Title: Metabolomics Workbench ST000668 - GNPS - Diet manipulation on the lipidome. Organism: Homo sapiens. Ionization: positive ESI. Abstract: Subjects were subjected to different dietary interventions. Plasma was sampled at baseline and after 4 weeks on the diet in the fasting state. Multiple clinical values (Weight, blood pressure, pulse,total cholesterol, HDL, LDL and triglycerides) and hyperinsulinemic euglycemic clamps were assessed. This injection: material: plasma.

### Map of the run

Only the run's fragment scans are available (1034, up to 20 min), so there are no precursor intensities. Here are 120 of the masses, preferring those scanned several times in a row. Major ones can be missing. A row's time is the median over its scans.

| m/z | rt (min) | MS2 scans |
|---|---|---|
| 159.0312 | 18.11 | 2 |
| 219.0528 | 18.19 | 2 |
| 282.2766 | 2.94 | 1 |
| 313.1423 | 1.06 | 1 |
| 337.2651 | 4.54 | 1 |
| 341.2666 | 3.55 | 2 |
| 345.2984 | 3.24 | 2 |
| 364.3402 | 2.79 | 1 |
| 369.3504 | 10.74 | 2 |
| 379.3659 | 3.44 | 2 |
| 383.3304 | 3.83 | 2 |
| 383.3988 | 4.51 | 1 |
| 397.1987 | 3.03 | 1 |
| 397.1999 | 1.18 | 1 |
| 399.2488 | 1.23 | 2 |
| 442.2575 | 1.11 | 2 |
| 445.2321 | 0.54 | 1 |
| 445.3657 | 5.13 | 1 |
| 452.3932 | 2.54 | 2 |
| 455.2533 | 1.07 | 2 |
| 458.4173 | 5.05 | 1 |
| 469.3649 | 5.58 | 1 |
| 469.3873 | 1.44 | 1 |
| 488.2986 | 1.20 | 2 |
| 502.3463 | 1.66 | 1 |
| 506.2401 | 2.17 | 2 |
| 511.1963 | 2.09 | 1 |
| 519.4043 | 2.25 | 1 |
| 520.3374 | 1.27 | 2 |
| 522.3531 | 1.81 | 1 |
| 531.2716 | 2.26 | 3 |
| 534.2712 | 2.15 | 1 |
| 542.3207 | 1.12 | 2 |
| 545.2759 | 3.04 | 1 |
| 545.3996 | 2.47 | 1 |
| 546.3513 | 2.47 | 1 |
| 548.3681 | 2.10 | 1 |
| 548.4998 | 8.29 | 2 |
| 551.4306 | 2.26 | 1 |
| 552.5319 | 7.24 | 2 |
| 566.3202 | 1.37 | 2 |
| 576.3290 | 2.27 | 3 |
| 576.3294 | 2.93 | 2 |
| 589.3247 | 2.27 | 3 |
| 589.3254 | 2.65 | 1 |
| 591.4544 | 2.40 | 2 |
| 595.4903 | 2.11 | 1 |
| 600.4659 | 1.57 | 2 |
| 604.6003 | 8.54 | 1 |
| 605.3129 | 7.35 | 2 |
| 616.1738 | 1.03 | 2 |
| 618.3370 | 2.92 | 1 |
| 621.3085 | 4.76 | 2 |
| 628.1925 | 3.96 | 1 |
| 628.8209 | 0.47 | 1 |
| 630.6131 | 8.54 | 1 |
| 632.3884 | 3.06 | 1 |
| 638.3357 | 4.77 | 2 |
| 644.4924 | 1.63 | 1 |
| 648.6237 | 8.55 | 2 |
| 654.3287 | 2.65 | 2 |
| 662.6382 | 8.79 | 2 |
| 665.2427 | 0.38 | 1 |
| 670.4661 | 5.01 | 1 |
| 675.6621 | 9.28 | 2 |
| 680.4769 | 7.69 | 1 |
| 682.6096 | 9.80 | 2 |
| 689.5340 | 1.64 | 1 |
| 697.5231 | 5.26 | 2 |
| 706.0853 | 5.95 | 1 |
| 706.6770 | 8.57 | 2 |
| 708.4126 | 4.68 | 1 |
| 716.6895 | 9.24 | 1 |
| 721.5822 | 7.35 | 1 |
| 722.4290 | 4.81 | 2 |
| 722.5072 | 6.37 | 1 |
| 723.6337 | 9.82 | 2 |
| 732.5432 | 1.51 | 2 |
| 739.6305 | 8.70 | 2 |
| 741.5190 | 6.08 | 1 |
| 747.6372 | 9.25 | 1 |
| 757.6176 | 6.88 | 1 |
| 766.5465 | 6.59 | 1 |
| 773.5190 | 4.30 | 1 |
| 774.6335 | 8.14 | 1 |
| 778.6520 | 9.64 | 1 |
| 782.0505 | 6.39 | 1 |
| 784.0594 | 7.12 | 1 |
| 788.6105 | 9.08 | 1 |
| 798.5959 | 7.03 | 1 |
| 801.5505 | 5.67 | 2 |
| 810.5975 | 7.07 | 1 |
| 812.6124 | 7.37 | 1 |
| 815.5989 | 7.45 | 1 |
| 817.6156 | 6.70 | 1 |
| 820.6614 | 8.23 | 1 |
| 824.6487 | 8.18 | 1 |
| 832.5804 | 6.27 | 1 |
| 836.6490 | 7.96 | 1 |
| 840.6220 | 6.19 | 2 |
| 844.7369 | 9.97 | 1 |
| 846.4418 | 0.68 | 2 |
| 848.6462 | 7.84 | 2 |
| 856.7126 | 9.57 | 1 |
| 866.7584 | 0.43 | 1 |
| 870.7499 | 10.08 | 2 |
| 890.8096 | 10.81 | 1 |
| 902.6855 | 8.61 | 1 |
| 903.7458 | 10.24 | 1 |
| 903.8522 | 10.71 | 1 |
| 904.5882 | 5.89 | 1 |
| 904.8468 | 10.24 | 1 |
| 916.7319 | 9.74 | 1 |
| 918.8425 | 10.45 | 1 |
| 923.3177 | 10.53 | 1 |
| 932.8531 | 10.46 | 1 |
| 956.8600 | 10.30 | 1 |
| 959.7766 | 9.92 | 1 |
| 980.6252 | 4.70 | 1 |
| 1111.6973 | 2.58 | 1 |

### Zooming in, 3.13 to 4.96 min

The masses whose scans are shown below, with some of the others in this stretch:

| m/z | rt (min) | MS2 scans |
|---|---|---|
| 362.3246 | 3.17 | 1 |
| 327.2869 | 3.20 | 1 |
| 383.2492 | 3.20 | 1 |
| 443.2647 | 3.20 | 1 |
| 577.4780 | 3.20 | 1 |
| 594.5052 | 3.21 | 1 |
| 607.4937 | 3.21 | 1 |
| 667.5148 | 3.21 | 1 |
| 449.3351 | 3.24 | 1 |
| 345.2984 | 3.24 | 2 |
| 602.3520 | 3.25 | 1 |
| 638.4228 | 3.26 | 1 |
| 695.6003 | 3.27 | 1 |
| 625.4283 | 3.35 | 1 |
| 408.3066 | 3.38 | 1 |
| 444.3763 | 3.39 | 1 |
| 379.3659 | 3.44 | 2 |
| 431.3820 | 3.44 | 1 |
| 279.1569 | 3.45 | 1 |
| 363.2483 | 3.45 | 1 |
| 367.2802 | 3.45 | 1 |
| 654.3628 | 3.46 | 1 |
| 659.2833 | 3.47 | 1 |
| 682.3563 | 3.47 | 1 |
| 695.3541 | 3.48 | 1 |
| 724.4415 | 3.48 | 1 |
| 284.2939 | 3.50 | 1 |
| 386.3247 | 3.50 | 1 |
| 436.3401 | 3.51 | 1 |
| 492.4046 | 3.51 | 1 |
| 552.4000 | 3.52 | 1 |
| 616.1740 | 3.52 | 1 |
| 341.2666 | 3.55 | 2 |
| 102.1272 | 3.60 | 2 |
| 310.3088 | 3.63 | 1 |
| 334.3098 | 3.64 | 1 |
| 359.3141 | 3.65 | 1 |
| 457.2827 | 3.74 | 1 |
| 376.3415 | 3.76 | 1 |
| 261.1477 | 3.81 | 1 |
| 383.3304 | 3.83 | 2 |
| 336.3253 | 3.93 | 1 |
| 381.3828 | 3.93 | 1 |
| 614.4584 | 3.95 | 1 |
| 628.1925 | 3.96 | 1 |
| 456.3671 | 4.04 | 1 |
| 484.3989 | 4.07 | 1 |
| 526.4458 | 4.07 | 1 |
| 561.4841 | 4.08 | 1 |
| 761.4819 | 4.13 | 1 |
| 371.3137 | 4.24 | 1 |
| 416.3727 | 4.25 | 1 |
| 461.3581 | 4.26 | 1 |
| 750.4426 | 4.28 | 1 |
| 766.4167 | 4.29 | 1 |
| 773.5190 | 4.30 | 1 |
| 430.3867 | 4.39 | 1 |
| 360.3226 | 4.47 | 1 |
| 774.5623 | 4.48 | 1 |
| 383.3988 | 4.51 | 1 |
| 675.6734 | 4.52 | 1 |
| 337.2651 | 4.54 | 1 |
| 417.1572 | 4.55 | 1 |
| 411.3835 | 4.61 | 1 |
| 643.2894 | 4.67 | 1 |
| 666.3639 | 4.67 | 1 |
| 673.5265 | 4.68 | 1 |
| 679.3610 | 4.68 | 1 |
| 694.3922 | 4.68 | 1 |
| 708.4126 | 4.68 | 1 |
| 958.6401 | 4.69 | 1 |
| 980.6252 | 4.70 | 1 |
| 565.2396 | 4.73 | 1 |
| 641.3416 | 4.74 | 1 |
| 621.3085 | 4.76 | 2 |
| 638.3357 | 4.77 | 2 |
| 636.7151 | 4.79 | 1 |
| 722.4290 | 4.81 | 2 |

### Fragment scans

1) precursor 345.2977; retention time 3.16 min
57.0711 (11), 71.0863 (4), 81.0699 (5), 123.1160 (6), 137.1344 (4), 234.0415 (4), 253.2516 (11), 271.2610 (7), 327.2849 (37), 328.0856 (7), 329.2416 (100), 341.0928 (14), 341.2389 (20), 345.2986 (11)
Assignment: Ion formula C20H41O4+; adduct and structure open. A better scan would help confirm this. Much of the strong signal is not assigned to this ion.

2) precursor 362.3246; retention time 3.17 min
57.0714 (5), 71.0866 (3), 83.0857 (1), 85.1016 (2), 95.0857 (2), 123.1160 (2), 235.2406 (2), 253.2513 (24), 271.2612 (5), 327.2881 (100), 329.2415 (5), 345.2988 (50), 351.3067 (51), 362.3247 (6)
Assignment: Probably MG 17:0, C20H40O4, as [M+NH4]+. Confidence 0.81.
Peak formulas, by exact mass:
362.3247 precursor
345.2988 C20H41O4+
327.2881 C20H39O3+
271.2612 C17H35O2+
253.2513 C17H33O+

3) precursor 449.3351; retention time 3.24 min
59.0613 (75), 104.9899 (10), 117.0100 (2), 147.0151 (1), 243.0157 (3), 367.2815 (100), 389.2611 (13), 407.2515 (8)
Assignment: Ion formula probably C26H45N2O4+. This ion alone may not settle the call. Confidence 0.69.
Peak formulas, by exact mass:
367.2815 C22H39O4+
59.0613 C2H7N2+

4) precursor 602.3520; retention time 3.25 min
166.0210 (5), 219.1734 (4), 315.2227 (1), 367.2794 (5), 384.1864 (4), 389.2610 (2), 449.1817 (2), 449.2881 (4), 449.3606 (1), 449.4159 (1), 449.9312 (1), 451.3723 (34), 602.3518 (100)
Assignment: Ion formula probably C34H49N3NaO5+. This ion alone may not settle the call.

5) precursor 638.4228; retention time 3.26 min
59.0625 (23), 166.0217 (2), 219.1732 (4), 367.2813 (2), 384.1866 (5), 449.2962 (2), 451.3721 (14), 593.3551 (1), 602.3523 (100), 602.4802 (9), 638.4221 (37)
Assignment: Ion formula probably C36H56N5O5+. This ion alone may not settle the call. Much of the strong signal is not assigned to this ion.

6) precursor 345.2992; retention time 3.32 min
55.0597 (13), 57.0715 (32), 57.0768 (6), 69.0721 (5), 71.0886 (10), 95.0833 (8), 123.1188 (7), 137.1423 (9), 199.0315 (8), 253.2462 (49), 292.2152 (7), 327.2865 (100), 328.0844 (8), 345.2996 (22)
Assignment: Comes out with scan 2, and together they fit one molecule, C20H40O4, as [M+NH4]+ there and [M+H]+ here. So this ion is probably C20H41O4+.

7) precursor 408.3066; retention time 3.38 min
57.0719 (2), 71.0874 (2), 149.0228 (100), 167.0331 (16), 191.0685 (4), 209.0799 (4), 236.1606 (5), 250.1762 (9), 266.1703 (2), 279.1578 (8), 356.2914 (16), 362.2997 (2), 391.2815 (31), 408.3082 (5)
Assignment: Likely formula C24H38O4 ([M+NH4]+, ion C24H42NO4+). Confidence 0.86.
Peak formulas, by exact mass:
408.3082 precursor
391.2815 C24H39O4+
279.1578 C16H23O4+
167.0331 C8H7O4+
149.0228 C8H5O3+

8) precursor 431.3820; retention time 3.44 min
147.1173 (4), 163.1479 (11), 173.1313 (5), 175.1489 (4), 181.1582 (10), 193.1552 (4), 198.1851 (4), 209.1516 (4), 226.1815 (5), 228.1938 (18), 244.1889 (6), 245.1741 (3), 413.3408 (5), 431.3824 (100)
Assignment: Tentative formulas, best first: C24H51N2O4+, score 0.78. Assuming C24H51N2O4+: fragment formulas: 245.1741 C13H25O4+, 244.1889 C13H26NO3+, 228.1938 C13H26NO2+, 209.1516 C13H21O2+, 198.1851 C12H24NO+, 193.1552 C8H21N2O3+, 181.1582 C12H21O+, 175.1489 C13H19+, 173.1313 C13H17+, 163.1479 C12H19+, 147.1173 C11H15+. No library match.

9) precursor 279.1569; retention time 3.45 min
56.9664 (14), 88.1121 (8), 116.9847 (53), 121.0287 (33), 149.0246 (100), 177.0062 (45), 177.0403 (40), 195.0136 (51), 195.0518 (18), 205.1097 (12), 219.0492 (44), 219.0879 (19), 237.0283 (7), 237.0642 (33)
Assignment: Likely formula C16H22O4 ([M+H]+, ion C16H23O4+). Much of the strong signal is not assigned to this ion.

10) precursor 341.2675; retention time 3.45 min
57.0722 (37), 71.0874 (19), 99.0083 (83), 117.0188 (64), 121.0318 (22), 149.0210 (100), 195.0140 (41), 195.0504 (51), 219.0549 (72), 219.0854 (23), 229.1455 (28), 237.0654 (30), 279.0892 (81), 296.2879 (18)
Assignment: Likely formula C20H36O4 ([M+H]+, ion C20H37O4+). Much of the strong signal is not assigned to this ion.

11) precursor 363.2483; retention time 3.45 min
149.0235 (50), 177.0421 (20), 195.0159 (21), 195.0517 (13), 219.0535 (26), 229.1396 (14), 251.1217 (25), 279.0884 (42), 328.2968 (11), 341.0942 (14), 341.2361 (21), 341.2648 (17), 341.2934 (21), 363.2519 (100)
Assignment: Ion formula probably C20H36NaO4+. Much of the strong signal is not assigned to this ion.

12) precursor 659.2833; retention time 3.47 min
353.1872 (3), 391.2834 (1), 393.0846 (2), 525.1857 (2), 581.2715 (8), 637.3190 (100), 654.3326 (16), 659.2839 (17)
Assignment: Ion formula probably C33H50NaO8P2+. Much of the strong signal is not assigned to this ion.

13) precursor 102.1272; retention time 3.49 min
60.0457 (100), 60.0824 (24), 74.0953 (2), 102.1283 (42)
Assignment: Ion formula probably C6H16N+. Much of the strong signal is not assigned to this ion.

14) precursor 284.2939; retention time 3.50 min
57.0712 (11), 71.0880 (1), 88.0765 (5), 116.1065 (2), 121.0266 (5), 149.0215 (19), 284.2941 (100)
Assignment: Likely formula C18H37NO ([M+H]+, ion C18H38NO+).

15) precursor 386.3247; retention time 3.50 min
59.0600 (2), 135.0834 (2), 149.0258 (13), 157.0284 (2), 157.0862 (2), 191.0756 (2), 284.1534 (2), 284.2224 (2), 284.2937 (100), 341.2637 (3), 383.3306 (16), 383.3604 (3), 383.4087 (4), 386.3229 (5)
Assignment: Ion formula probably C22H44NO4+. Confidence 0.70.
Peak formulas, by exact mass:
386.3229 precursor
284.2937 C18H38NO+

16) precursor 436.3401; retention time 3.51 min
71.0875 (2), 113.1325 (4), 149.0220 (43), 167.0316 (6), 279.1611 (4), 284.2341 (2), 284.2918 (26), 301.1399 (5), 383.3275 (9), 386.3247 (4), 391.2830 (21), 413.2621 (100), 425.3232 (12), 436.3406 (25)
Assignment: Ion formula C26H46NO4+; adduct and structure open. A better scan would help confirm this.

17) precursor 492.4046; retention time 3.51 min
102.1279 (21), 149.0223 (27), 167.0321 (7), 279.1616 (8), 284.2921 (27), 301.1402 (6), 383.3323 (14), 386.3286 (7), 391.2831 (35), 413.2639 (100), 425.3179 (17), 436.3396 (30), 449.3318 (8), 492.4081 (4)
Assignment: Ion formula probably C30H54NO4+. A better scan would help confirm this. Confidence 0.77.
Peak formulas, by exact mass:
492.4081 precursor
436.3396 C26H46NO4+
391.2831 C24H39O4+
383.3323 C27H43O+
284.2921 C18H38NO+
167.0321 C8H7O4+
149.0223 C8H5O3+
102.1279 C6H16N+

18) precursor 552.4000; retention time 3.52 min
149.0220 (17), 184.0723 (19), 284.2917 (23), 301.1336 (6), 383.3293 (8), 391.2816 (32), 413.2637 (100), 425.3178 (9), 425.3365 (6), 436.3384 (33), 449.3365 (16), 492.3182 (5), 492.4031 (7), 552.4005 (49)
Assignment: A weak lead: LPC 20:0, C28H58NO7P, [M+H]+. A better scan would help confirm this. Confidence 0.66.
Peak formulas, by exact mass:
552.4005 precursor
449.3365 C24H50O5P+
425.3365 C22H50O5P+
425.3178 C25H46O3P+
413.2637 C19H42O7P+
383.3293 C27H43O+
284.2917 C18H38NO+
184.0723 C5H15NO4P+
149.0220 C8H5O3+

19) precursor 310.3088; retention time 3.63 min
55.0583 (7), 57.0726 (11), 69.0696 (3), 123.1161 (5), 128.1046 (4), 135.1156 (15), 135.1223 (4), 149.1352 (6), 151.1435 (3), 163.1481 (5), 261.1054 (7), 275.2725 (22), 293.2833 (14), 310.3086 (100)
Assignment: Ion formula C20H40NO+; adduct and structure open. Confidence 0.99.
Peak formulas, by exact mass:
310.3086 precursor
293.2833 C20H37O+
275.2725 C20H35+
163.1481 C12H19+
135.1156 C10H15+
123.1161 C9H15+
69.0696 C5H9+

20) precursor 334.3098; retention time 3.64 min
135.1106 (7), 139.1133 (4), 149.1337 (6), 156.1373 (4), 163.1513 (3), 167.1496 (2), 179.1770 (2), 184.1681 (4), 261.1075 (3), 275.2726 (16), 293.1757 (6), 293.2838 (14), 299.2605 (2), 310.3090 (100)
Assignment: Ion formula probably C22H40NO+. May be an in-source fragment.

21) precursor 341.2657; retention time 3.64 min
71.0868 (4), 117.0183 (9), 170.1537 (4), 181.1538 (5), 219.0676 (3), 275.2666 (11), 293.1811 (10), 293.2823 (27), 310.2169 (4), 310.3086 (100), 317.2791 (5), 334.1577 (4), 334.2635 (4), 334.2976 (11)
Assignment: Ion formula probably C20H37O4+. A better scan would help confirm this. Much of the strong signal is not assigned to this ion.

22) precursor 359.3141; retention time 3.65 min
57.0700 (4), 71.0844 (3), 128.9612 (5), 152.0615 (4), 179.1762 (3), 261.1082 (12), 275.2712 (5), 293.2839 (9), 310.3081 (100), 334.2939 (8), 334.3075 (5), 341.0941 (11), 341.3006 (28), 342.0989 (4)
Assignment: Ion formula C21H43O4+; adduct and structure open. A better scan would help confirm this.

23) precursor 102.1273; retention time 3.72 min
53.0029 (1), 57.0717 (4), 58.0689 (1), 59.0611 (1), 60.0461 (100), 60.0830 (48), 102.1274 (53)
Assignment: Ion formula probably C6H16N+. Much of the strong signal is not assigned to this ion.

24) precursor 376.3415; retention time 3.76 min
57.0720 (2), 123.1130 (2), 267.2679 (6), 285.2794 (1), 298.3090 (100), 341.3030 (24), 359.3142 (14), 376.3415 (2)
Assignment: Ion formula C21H46NO4+; adduct and structure open. Confidence 1.00.
Peak formulas, by exact mass:
376.3415 precursor
359.3142 C21H43O4+
341.3030 C21H41O3+
298.3090 C19H40NO+
267.2679 C18H35O+

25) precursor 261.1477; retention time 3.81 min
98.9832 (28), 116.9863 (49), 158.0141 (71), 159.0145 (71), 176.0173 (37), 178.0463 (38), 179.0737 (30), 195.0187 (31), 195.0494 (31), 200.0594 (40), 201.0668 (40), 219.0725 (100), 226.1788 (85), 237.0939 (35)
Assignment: Ion formula probably C16H21O3+. This ion alone may not settle the call. Much of the strong signal is not assigned to this ion.

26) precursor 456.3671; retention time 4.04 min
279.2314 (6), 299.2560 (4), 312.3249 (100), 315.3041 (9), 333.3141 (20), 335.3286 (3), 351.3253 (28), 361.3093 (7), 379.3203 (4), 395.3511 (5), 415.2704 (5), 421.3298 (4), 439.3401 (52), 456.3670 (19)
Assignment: Ion formula probably C26H50NO5+. Confidence 0.85.
Peak formulas, by exact mass:
456.3670 precursor
439.3401 C26H47O5+
421.3298 C26H45O4+
395.3511 C25H47O3+
379.3203 C24H43O3+
361.3093 C24H41O2+
351.3253 C23H43O2+
333.3141 C23H41O+
315.3041 C23H39+
312.3249 C20H42NO+
279.2314 C18H31O2+

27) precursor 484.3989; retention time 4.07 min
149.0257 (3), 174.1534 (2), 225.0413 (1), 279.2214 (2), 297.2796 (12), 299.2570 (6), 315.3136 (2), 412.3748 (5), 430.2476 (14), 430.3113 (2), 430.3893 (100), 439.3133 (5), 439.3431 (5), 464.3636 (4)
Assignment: Tentative formulas, best first: C28H54NO5+, score 0.46. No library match.

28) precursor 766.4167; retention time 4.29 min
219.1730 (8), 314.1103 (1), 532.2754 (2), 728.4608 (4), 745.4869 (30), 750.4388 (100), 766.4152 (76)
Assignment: Ion formula probably C44H61KN3O6+. This ion alone may not settle the call. Much of the strong signal is not assigned to this ion.

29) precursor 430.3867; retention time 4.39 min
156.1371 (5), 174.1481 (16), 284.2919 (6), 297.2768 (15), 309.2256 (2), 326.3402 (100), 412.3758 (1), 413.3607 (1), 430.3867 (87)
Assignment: Likely formula C25H51NO4 ([M+H]+, ion C25H52NO4+). Confidence 0.73.
Peak formulas, by exact mass:
430.3867 precursor
326.3402 C21H44NO+
297.2768 C19H37O2+
284.2919 C18H38NO+
174.1481 C9H20NO2+
156.1371 C9H18NO+

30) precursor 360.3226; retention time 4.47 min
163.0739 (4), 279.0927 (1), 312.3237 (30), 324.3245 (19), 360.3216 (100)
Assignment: A weak lead: FA 22:1 amide, C22H43NO, [M+Na]+. A better scan would help confirm this. Confidence 0.64.
Peak formulas, by exact mass:
360.3216 precursor
324.3245 C21H42NO+
312.3237 C20H42NO+

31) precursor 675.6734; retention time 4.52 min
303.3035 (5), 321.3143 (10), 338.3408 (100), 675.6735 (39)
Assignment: Elutes with scan 30, and together they fit one molecule, C22H43NO, as [M+Na]+ there and [2M+H]+ here. The ion is then C44H87N2O2+.
Peak formulas, by exact mass:
675.6735 precursor
338.3408 C22H44NO+
321.3143 C22H41O+
303.3035 C22H39+

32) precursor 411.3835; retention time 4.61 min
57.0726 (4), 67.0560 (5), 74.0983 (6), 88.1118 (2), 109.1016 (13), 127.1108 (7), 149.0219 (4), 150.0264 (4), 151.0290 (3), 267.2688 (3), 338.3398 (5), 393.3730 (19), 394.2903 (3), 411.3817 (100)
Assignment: Ion formula probably C26H51O3+. A better scan would help confirm this. Confidence 0.81.
Peak formulas, by exact mass:
411.3817 precursor
393.3730 C26H49O2+
267.2688 C18H35O+
127.1108 C8H15O+
109.1016 C8H13+

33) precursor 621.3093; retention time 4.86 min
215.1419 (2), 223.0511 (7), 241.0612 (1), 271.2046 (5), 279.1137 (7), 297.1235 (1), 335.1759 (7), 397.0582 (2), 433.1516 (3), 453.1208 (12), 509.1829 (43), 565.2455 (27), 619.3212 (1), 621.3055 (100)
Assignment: Likely formula C33H50O7P2 ([M+H]+, ion C33H51O7P2+). Confidence 0.94.
Peak formulas, by exact mass:
621.3055 precursor
565.2455 C29H43O7P2+
509.1829 C25H35O7P2+
453.1208 C21H27O7P2+
433.1516 C19H31O7P2+
397.0582 C17H19O7P2+
271.2046 C19H27O+
223.0511 C11H12O3P+
215.1419 C15H19O+

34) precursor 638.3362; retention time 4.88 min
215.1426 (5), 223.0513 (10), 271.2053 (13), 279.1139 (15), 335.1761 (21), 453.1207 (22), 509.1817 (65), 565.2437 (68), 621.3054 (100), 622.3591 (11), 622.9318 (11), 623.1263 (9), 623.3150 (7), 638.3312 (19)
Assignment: Comes out with scan 33, and together they fit one molecule, C33H50O7P2, as [M+H]+ there and [M+NH4]+ here. So this ion is probably C33H54NO7P2+.
Peak formulas, by exact mass:
638.3312 precursor
621.3054 C33H51O7P2+
565.2437 C29H43O7P2+
509.1817 C25H35O7P2+
453.1207 C21H27O7P2+
271.2053 C19H27O+
223.0513 C11H12O3P+
215.1426 C15H19O+
Structure candidates for C33H50O7P2 [M+NH4]+, most likely first:
CC(C)(C)c1ccc(OP2OCC3(CO2)COP(=O)(Oc2ccc(C(C)(C)C)cc2C(C)(C)C)OC3)c(C(C)(C)C)c1 39%
other 61%

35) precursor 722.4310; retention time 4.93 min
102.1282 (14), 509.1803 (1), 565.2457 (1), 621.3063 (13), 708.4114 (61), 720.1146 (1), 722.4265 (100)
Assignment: Low-mass fragments fit 102.1282 C6H16N+. Tentative formulas, best first: C35H64NO14+, score 0.14. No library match.

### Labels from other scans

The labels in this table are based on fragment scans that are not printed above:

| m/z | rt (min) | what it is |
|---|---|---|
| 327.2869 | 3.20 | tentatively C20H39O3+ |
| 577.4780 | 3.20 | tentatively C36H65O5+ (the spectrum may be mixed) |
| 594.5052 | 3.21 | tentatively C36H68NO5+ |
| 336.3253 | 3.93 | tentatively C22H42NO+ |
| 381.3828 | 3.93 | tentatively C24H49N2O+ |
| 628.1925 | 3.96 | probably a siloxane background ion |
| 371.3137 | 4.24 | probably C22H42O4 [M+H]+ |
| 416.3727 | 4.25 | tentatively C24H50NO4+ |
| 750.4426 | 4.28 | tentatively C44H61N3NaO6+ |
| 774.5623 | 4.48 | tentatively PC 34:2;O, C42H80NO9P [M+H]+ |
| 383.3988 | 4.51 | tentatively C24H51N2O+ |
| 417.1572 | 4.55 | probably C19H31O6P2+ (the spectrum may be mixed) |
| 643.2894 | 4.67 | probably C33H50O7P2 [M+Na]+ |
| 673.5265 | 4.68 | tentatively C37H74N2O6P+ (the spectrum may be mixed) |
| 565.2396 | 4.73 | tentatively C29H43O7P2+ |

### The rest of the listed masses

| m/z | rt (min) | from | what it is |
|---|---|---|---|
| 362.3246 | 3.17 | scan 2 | likely MG 17:0, C20H40O4 [M+NH4]+ |
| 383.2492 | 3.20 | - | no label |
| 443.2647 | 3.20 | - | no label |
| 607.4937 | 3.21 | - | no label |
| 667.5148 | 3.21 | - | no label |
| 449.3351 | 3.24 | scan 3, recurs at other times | tentatively C26H45N2O4+ (perhaps background, or a peak's tail) |
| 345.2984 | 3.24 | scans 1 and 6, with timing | probably [M+H]+ of the molecule that gives 362.3246 (likely MG 17:0) |
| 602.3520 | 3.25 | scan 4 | tentatively C34H49N3NaO5+ |
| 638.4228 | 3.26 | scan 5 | tentatively C36H56N5O5+ (the spectrum may be mixed) |
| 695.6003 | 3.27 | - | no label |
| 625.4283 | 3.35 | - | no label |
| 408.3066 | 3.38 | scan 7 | probably C24H38O4 [M+NH4]+ |
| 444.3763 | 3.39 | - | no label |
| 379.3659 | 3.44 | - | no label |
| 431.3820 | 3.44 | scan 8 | no label |
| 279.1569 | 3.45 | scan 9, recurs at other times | probably C16H22O4 [M+H]+ (the spectrum may be mixed) (perhaps background, or a peak's tail) |
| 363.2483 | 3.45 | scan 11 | tentatively C20H36NaO4+ (the spectrum may be mixed) |
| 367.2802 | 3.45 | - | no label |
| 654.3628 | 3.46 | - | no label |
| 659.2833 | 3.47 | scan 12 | tentatively C33H50NaO8P2+ (the spectrum may be mixed) |
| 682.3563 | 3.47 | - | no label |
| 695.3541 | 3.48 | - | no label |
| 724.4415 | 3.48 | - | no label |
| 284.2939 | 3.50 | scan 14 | probably C18H37NO [M+H]+ |
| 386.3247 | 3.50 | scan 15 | tentatively C22H44NO4+ |
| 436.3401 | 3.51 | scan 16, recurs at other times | probably C26H46NO4+ (perhaps background, or a peak's tail) |
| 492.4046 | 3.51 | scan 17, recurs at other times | tentatively C30H54NO4+ (perhaps background, or a peak's tail) |
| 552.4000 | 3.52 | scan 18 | tentatively LPC 20:0, C28H58NO7P [M+H]+ |
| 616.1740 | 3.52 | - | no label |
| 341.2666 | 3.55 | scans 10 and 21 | probably C20H36O4 [M+H]+ (the spectrum may be mixed) |
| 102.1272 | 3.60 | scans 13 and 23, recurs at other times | tentatively C6H16N+ (the spectrum may be mixed) (perhaps background, or a peak's tail) |
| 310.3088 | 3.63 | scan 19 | C20H40NO+ |
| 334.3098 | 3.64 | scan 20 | tentatively C22H40NO+ |
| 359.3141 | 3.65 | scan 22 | probably C21H43O4+ |
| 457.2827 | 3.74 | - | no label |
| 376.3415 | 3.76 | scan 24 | C21H46NO4+ |
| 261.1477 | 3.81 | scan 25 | tentatively C16H21O3+ (the spectrum may be mixed) |
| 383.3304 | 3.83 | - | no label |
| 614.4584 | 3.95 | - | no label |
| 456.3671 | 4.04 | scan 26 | tentatively C26H50NO5+ |
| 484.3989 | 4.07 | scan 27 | no label |
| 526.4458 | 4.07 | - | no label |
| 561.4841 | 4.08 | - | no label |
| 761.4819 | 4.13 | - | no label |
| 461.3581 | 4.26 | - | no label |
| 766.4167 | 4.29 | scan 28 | tentatively C44H61KN3O6+ (the spectrum may be mixed) |
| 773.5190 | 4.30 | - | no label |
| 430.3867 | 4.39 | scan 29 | probably C25H51NO4 [M+H]+ |
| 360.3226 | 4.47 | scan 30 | tentatively FA 22:1 amide, C22H43NO [M+Na]+, usually a lab contaminant |
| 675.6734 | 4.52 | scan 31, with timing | probably [2M+H]+ of the molecule that gives 360.3226 (tentatively FA 22:1 amide), usually a lab contaminant |
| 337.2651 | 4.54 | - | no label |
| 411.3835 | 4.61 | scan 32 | tentatively C26H51O3+ |
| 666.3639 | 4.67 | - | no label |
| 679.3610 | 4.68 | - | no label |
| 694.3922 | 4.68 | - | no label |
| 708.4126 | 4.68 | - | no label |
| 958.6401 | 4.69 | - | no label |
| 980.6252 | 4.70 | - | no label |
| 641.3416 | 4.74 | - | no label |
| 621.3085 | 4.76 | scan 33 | probably C33H50O7P2 [M+H]+ |
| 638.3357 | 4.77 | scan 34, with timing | probably [M+NH4]+ of the molecule that gives 621.3085 (C33H50O7P2) |
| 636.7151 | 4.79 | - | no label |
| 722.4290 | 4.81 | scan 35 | no label |

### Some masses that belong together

- At 3.17 min, 2 masses probably come from one molecule, likely MG 17:0 (C20H40O4): 362.3246 [M+NH4]+ and 345.2984 [M+H]+.
- At 4.47 min, 2 masses probably come from one molecule, tentatively FA 22:1 amide (C22H43NO), usually a lab contaminant: 360.3226 [M+Na]+ and 675.6734 [2M+H]+.
- At 4.76 min, 2 masses probably come from one molecule, C33H50O7P2: 621.3085 [M+H]+ and 638.3357 [M+NH4]+.